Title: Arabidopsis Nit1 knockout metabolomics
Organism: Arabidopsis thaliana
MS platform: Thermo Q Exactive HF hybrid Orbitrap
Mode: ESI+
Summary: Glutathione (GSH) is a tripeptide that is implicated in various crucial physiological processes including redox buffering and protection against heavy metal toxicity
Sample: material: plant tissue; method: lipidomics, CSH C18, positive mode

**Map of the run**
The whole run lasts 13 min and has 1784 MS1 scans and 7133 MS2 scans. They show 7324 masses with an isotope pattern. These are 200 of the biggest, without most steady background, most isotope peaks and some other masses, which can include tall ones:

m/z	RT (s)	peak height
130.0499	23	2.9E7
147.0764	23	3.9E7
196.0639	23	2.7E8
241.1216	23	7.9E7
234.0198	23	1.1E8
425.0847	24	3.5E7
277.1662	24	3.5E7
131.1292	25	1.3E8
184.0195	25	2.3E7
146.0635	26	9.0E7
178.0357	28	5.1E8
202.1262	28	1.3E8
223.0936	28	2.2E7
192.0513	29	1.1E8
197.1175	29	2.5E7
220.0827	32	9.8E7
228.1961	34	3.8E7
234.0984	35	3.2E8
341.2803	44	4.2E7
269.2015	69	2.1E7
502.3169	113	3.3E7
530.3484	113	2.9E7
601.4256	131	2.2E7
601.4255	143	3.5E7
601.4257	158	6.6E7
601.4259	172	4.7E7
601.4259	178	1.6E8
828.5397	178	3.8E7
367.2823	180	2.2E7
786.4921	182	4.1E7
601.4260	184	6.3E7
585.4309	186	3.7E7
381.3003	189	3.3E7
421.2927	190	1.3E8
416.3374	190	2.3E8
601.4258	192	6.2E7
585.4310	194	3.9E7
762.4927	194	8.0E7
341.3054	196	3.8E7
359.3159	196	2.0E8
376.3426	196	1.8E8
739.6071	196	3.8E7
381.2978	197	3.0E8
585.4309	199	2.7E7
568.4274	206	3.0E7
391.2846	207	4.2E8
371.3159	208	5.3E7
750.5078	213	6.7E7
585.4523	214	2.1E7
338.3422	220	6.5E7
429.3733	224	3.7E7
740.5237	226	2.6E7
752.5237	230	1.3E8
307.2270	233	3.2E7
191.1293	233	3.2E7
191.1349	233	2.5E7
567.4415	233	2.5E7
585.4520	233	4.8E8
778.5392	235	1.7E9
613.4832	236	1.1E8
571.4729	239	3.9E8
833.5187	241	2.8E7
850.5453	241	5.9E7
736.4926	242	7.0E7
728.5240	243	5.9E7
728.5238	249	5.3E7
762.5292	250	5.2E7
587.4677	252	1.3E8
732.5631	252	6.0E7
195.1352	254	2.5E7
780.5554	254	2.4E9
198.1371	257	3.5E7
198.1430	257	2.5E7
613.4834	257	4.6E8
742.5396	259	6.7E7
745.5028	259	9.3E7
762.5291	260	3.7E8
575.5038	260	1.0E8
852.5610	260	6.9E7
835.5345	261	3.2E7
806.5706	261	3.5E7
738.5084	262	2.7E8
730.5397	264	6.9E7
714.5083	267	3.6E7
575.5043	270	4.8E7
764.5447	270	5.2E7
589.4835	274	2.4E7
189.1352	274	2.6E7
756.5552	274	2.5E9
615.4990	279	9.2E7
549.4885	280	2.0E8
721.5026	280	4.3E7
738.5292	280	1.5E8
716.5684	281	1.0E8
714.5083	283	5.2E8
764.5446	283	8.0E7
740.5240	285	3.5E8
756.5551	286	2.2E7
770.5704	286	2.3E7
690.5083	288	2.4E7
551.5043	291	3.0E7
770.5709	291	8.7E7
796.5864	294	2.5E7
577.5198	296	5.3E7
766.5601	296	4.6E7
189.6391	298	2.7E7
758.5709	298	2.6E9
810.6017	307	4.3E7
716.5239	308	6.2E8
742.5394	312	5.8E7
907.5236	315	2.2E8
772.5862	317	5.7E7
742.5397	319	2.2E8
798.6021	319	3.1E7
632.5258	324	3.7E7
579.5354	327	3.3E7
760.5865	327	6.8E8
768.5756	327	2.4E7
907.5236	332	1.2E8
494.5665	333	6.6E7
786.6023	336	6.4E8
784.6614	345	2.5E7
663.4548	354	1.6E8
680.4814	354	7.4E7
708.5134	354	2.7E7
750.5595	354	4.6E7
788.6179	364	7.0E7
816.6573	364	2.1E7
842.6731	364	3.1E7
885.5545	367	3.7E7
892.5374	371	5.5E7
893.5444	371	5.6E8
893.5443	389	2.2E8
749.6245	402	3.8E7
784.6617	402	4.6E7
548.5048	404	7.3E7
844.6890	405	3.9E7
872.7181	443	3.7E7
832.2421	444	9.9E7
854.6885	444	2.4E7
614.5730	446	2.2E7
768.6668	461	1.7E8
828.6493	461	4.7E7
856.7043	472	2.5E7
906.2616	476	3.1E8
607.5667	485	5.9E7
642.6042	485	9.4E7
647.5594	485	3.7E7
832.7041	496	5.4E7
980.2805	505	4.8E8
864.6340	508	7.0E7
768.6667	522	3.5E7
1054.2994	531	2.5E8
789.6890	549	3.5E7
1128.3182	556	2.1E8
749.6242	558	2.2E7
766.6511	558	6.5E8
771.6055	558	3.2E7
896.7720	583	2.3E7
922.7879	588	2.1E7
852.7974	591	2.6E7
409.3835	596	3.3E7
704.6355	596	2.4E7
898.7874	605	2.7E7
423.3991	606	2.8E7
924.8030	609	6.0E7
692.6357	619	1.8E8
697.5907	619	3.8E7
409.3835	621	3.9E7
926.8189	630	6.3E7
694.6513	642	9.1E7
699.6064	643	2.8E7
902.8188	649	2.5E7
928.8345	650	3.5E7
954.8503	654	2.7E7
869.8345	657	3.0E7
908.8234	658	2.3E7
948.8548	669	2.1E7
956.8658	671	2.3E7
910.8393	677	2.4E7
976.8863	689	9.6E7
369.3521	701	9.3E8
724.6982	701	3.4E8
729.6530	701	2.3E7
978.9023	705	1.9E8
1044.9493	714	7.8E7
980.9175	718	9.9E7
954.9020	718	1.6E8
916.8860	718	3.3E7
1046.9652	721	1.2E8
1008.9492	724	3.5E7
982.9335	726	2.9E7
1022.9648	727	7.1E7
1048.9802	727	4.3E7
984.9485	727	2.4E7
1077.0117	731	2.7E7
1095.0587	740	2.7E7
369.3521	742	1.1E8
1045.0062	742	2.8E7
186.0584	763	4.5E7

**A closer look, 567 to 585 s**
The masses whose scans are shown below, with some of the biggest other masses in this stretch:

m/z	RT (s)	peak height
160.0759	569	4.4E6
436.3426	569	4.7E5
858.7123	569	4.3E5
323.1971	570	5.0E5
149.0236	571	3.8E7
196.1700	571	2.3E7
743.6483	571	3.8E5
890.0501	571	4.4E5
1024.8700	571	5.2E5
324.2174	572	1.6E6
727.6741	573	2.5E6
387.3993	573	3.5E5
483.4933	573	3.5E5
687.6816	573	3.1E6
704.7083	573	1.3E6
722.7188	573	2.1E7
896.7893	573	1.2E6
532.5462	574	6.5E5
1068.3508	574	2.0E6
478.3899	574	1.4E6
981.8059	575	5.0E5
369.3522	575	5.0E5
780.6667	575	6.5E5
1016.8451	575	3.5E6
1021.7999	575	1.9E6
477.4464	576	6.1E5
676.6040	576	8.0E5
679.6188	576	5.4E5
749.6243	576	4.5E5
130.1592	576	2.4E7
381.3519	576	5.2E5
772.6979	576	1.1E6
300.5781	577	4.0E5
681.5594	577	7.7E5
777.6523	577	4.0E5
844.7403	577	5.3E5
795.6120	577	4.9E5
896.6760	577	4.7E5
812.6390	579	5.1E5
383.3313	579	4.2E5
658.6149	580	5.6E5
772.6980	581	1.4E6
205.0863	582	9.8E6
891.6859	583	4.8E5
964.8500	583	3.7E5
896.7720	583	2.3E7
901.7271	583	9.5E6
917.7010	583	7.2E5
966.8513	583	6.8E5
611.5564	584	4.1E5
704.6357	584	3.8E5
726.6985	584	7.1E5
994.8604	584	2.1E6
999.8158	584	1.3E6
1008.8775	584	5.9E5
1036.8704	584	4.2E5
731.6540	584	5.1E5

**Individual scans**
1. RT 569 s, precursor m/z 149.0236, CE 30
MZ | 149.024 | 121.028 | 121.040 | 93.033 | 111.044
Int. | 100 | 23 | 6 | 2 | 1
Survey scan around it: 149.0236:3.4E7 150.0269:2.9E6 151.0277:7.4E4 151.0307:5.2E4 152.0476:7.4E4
Ion formula C8H5O3+; adduct and structure open. Estimated probability 1.00.
Fragment ions: 93.033 C6H5O+ | 121.028 C7H5O2+ | 149.024 C8H5O3+ (precursor)

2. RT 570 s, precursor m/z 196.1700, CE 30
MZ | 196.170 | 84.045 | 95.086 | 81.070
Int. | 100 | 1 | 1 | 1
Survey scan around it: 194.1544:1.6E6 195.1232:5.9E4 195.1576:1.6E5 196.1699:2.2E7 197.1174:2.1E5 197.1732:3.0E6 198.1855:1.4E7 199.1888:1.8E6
Ion formula C12H22NO+; adduct and structure open. Estimated probability 1.00.
Fragment ions: 81.070 C6H9+ | 84.045 C4H6NO+ | 95.086 C7H11+ | 196.170 C12H22NO+ (precursor)

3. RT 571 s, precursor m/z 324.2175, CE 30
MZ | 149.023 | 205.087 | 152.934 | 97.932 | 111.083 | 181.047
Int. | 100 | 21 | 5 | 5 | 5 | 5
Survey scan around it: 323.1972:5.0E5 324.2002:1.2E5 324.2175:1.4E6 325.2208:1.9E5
Ion formula C18H30NO4+; adduct and structure open. Estimated probability 0.97. Likely class: Benzene and substituted derivatives.
Fragment ions: 149.023 C8H5O3+

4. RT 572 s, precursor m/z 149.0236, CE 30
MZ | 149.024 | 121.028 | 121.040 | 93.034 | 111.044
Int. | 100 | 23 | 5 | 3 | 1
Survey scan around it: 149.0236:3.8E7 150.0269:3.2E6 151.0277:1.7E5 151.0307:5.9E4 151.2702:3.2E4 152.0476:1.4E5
Ion formula C8H5O3+; adduct and structure open. Estimated probability 1.00.
Fragment ions: 93.034 C6H5O+ | 121.028 C7H5O2+ | 149.024 C8H5O3+ (precursor)

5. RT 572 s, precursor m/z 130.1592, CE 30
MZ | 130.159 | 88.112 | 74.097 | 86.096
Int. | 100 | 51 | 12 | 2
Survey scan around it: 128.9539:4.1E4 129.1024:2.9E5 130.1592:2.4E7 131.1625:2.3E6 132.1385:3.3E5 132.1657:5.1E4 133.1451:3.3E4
Ion formula C8H20N+; adduct and structure open. Estimated probability 1.00. Likely class: Organonitrogen compounds.
Fragment ions: 74.097 C4H12N+ | 86.096 C5H12N+ | 88.112 C5H14N+ | 130.159 C8H20N+ (precursor)

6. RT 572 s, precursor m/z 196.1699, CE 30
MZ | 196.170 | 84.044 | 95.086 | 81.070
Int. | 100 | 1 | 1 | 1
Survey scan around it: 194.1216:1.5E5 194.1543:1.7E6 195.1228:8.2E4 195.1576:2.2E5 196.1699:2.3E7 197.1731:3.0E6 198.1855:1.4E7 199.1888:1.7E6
Ion formula C12H22NO+; adduct and structure open. Estimated probability 1.00.
Fragment ions: 81.070 C6H9+ | 84.044 C4H6NO+ | 95.086 C7H11+ | 196.170 C12H22NO+ (precursor)

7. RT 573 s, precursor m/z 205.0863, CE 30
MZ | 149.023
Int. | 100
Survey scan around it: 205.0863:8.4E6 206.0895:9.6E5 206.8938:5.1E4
Ion formula C12H13O3+; adduct and structure open. May be an in-source fragment. Estimated probability 0.96.
Fragment ions: 149.023 C8H5O3+

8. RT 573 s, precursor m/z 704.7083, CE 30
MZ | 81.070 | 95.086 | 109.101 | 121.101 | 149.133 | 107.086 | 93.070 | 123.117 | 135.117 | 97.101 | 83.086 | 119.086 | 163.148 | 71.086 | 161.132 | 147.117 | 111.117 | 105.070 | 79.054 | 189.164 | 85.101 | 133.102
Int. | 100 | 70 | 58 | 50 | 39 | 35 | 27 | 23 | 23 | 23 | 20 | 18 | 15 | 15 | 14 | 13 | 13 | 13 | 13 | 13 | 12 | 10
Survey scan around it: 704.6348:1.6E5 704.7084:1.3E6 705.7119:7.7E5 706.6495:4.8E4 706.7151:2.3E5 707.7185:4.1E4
Ranked ion formulas (unconfirmed): C50H90N+ 0.88. If right, neutral C50H86, [M+NH4]+. Under C50H90N+: fragment formulas: 189.164 C14H21+, 163.148 C12H19+, 161.132 C12H17+, 149.133 C11H17+, 147.117 C11H15+, 135.117 C10H15+, 133.102 C10H13+, 123.117 C9H15+, 119.086 C9H11+, 111.117 C8H15+, 109.101 C8H13+, 107.086 C8H11+, 105.070 C8H9+, 97.101 C7H13+, 95.086 C7H11+, 93.070 C7H9+, 85.101 C6H13+, 83.086 C6H11+, 81.070 C6H9+, 79.054 C6H7+, 71.086 C5H11+.

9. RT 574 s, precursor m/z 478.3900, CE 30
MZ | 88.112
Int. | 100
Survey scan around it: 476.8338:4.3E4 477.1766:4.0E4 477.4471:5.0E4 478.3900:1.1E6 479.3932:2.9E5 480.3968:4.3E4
Ion formula C29H52NO4+; adduct and structure open. Estimated probability 0.93. Likely class: Steroids and steroid derivatives.
Fragment ions: 88.112 C5H14N+

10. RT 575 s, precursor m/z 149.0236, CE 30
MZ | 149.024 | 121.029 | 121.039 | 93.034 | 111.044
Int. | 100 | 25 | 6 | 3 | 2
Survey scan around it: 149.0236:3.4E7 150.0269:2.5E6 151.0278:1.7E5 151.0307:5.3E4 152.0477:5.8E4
Ion formula C8H5O3+; adduct and structure open. Estimated probability 1.00.
Fragment ions: 93.034 C6H5O+ | 121.029 C7H5O2+ | 149.024 C8H5O3+ (precursor)

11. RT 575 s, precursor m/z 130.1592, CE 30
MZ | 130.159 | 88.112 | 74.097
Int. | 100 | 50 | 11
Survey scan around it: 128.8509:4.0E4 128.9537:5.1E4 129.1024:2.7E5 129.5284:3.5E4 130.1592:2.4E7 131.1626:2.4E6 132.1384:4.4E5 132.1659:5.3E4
Ion formula C8H20N+; adduct and structure open. Estimated probability 1.00. Likely class: Organonitrogen compounds.
Fragment ions: 74.097 C4H12N+ | 88.112 C5H14N+ | 130.159 C8H20N+ (precursor)

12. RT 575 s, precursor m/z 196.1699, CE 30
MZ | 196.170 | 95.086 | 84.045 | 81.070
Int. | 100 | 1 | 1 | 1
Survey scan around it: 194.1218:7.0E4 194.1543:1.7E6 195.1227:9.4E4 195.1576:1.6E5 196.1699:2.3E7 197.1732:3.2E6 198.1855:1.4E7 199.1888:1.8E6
Ion formula C12H22NO+; adduct and structure open. Estimated probability 1.00.
Fragment ions: 81.070 C6H9+ | 84.045 C4H6NO+ | 95.086 C7H11+ | 196.170 C12H22NO+ (precursor)

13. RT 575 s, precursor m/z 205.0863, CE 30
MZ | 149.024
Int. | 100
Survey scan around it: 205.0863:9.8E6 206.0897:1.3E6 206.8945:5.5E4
Ion formula C12H13O3+; adduct and structure open. May be an in-source fragment. Estimated probability 0.96.
Fragment ions: 149.024 C8H5O3+

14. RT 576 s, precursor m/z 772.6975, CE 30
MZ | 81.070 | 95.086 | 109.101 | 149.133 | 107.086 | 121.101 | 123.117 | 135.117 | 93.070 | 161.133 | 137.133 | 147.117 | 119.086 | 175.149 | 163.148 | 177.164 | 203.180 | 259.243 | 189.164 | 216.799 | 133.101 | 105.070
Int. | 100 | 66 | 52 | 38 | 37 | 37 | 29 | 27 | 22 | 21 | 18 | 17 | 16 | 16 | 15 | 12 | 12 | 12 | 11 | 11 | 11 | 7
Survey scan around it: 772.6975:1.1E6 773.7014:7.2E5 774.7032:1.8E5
Ion C53H90NO2+, likely [M+NH4]+ of C53H86O2; structure open. Estimated probability 0.92.
Fragment ions: 81.070 C6H9+ | 93.070 C7H9+ | 95.086 C7H11+ | 105.070 C8H9+ | 107.086 C8H11+ | 109.101 C8H13+ | 119.086 C9H11+ | 123.117 C9H15+ | 133.101 C10H13+ | 135.117 C10H15+ | 137.133 C10H17+ | 147.117 C11H15+ | 149.133 C11H17+ | 161.133 C12H17+ | 163.148 C12H19+ | 175.149 C13H19+ | 177.164 C13H21+ | 189.164 C14H21+ | 203.180 C15H23+ | 259.243 C19H31+

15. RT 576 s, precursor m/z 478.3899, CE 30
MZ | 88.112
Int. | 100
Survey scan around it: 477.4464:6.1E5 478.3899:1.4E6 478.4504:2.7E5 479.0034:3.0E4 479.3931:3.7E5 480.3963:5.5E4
Ion formula C29H52NO4+; adduct and structure open. Estimated probability 0.99.
Fragment ions: 88.112 C5H14N+

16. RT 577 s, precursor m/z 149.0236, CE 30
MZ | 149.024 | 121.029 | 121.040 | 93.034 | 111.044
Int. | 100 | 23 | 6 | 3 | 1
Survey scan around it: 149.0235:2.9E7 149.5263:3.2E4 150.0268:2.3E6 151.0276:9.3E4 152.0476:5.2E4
Ion formula C8H5O3+; adduct and structure open. Estimated probability 1.00.
Fragment ions: 93.034 C6H5O+ | 121.029 C7H5O2+ | 149.024 C8H5O3+ (precursor)

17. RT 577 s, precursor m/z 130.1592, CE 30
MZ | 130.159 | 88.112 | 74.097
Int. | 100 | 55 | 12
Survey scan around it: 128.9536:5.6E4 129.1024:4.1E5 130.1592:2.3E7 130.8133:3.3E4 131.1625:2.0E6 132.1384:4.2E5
Ion formula C8H20N+; adduct and structure open. Estimated probability 1.00. Likely class: Organonitrogen compounds.
Fragment ions: 74.097 C4H12N+ | 88.112 C5H14N+ | 130.159 C8H20N+ (precursor)

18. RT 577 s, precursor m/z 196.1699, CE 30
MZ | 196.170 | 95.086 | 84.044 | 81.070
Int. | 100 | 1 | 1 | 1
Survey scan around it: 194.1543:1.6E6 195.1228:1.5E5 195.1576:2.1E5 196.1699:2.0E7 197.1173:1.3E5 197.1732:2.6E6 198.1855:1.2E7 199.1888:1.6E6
Ion formula C12H22NO+; adduct and structure open. Estimated probability 1.00.
Fragment ions: 81.070 C6H9+ | 84.044 C4H6NO+ | 95.086 C7H11+ | 196.170 C12H22NO+ (precursor)

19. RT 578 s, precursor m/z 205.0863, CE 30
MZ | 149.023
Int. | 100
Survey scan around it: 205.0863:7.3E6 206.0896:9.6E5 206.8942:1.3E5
Ion formula C12H13O3+; adduct and structure open. May be an in-source fragment. Estimated probability 0.96.
Fragment ions: 149.023 C8H5O3+

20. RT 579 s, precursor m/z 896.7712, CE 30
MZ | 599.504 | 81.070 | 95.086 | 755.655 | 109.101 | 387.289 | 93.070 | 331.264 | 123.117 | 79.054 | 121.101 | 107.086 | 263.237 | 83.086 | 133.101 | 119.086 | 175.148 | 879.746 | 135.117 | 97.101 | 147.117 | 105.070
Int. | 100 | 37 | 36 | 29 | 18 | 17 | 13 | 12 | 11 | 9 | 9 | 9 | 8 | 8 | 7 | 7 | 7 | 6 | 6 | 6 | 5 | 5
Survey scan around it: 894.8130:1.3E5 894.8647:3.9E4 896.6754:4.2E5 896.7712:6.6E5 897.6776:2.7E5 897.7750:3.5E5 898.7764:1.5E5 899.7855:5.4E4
Lipid: TG 54:6 (C57H98O6, [M+NH4]+).
Fragment ions: 79.054 C6H7+ | 81.070 C6H9+ | 83.086 C6H11+ | 93.070 C7H9+ | 95.086 C7H11+ | 97.101 C7H13+ | 105.070 C8H9+ | 107.086 C8H11+ | 109.101 C8H13+ | 119.086 C9H11+ | 123.117 C9H15+ | 133.101 C10H13+ | 135.117 C10H15+ | 147.117 C11H15+ | 175.148 C13H19+ | 263.237 C18H31O+ | 331.264 C22H35O2+ | 387.289 C25H39O3+ | 599.504 C39H67O4+ | 755.655 C49H87O5+ | 879.746 C57H99O6+

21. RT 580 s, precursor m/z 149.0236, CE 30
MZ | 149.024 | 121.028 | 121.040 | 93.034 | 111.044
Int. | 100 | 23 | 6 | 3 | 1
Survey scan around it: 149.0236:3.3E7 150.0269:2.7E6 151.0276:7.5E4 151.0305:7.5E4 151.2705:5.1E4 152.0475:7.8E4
Ion formula C8H5O3+; adduct and structure open. Estimated probability 1.00.
Fragment ions: 93.034 C6H5O+ | 121.028 C7H5O2+ | 149.024 C8H5O3+ (precursor)

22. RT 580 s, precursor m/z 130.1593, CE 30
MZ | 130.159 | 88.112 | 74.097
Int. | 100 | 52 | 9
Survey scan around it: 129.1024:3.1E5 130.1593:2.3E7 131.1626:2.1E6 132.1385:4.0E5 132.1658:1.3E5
Ion formula C8H20N+; adduct and structure open. Estimated probability 1.00. Likely class: Organonitrogen compounds.
Fragment ions: 74.097 C4H12N+ | 88.112 C5H14N+ | 130.159 C8H20N+ (precursor)

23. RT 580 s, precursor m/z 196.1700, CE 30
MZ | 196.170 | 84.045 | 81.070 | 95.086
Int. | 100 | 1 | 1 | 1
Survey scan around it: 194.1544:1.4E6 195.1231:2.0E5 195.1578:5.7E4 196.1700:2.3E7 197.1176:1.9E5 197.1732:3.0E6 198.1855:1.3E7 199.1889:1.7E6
Ion formula C12H22NO+; adduct and structure open. Estimated probability 1.00.
Fragment ions: 81.070 C6H9+ | 84.045 C4H6NO+ | 95.086 C7H11+ | 196.170 C12H22NO+ (precursor)

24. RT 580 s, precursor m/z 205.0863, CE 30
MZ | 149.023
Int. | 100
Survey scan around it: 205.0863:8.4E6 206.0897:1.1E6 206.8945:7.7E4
Ion formula C12H13O3+; adduct and structure open. May be an in-source fragment. Estimated probability 0.97.
Fragment ions: 149.023 C8H5O3+

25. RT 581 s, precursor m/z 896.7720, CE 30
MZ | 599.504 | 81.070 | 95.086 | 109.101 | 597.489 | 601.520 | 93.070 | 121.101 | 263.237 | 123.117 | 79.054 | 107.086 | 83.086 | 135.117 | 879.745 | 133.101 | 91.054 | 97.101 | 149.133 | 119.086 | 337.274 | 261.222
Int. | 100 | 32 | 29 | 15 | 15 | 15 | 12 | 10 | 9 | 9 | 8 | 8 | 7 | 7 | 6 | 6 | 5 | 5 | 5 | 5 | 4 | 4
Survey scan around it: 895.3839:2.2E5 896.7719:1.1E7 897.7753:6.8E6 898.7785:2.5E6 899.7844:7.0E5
Lipid: TG 54:6 (C57H98O6, [M+NH4]+). Sum composition; the individual chains are not resolved.
Fragment ions: 79.054 C6H7+ | 81.070 C6H9+ | 83.086 C6H11+ | 91.054 C7H7+ | 93.070 C7H9+ | 95.086 C7H11+ | 97.101 C7H13+ | 107.086 C8H11+ | 109.101 C8H13+ | 119.086 C9H11+ | 123.117 C9H15+ | 133.101 C10H13+ | 135.117 C10H15+ | 149.133 C11H17+ | 261.222 C18H29O+ | 263.237 C18H31O+ | 337.274 C21H37O3+ | 597.489 C39H65O4+ | 599.504 C39H67O4+ | 601.520 C39H69O4+ | 879.745 C57H99O6+

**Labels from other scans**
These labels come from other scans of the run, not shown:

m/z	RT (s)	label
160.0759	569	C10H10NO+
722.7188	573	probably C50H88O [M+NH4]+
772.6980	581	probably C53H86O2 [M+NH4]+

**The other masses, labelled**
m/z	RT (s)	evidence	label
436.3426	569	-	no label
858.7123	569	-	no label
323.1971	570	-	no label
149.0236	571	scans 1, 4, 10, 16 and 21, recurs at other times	C8H5O3+ (perhaps background, or a peak's tail)
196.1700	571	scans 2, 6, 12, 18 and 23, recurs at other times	C12H22NO+ (perhaps background, or a peak's tail)
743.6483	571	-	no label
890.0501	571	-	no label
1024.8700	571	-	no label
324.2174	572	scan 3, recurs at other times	C18H30NO4+ (perhaps background, or a peak's tail)
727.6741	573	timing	probably [M+Na]+ of the molecule that gives 722.7188 (C50H88O)
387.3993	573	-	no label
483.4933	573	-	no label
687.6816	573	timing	probably [M+H-H2O]+ of the molecule that gives 722.7188 (C50H88O)
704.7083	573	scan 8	no label
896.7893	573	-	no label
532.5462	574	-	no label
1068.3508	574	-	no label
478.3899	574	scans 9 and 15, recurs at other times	C29H52NO4+ (perhaps background, or a peak's tail)
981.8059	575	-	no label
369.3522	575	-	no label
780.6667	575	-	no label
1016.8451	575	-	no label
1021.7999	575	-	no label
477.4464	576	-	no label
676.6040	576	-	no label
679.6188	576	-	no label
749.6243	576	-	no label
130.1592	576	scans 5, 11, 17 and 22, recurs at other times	C8H20N+ (perhaps background, or a peak's tail)
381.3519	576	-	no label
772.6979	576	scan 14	probably C53H86O2 [M+NH4]+
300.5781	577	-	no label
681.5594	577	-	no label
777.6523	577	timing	probably [M+Na]+ of the molecule that gives 772.6979 (C53H86O2)
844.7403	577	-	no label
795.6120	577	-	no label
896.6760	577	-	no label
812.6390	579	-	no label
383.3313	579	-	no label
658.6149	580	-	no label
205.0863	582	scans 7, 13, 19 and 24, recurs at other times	C12H13O3+ (perhaps background, or a peak's tail)
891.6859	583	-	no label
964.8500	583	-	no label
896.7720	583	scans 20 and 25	TG 54:6, C57H98O6 [M+NH4]+
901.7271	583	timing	probably [M+Na]+ of the molecule that gives 896.7720 (TG 54:6)
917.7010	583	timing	probably [M+K]+ of the molecule that gives 896.7720 (TG 54:6)
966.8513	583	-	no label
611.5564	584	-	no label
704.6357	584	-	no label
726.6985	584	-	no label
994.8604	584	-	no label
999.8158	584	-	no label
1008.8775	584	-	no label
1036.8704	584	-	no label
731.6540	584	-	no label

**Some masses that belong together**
- At 573 s, 3 masses probably come from one molecule, C50H88O: 722.7188 [M+NH4]+, 727.6741 [M+Na]+ and 687.6816 [M+H-H2O]+.
- At 576 s, 2 masses probably come from one molecule, C53H86O2: 772.6979 [M+NH4]+ and 777.6523 [M+Na]+.
- At 583 s, 3 masses probably come from one molecule, TG 54:6 (C57H98O6): 896.7720 [M+NH4]+, 901.7271 [M+Na]+ and 917.7010 [M+K]+.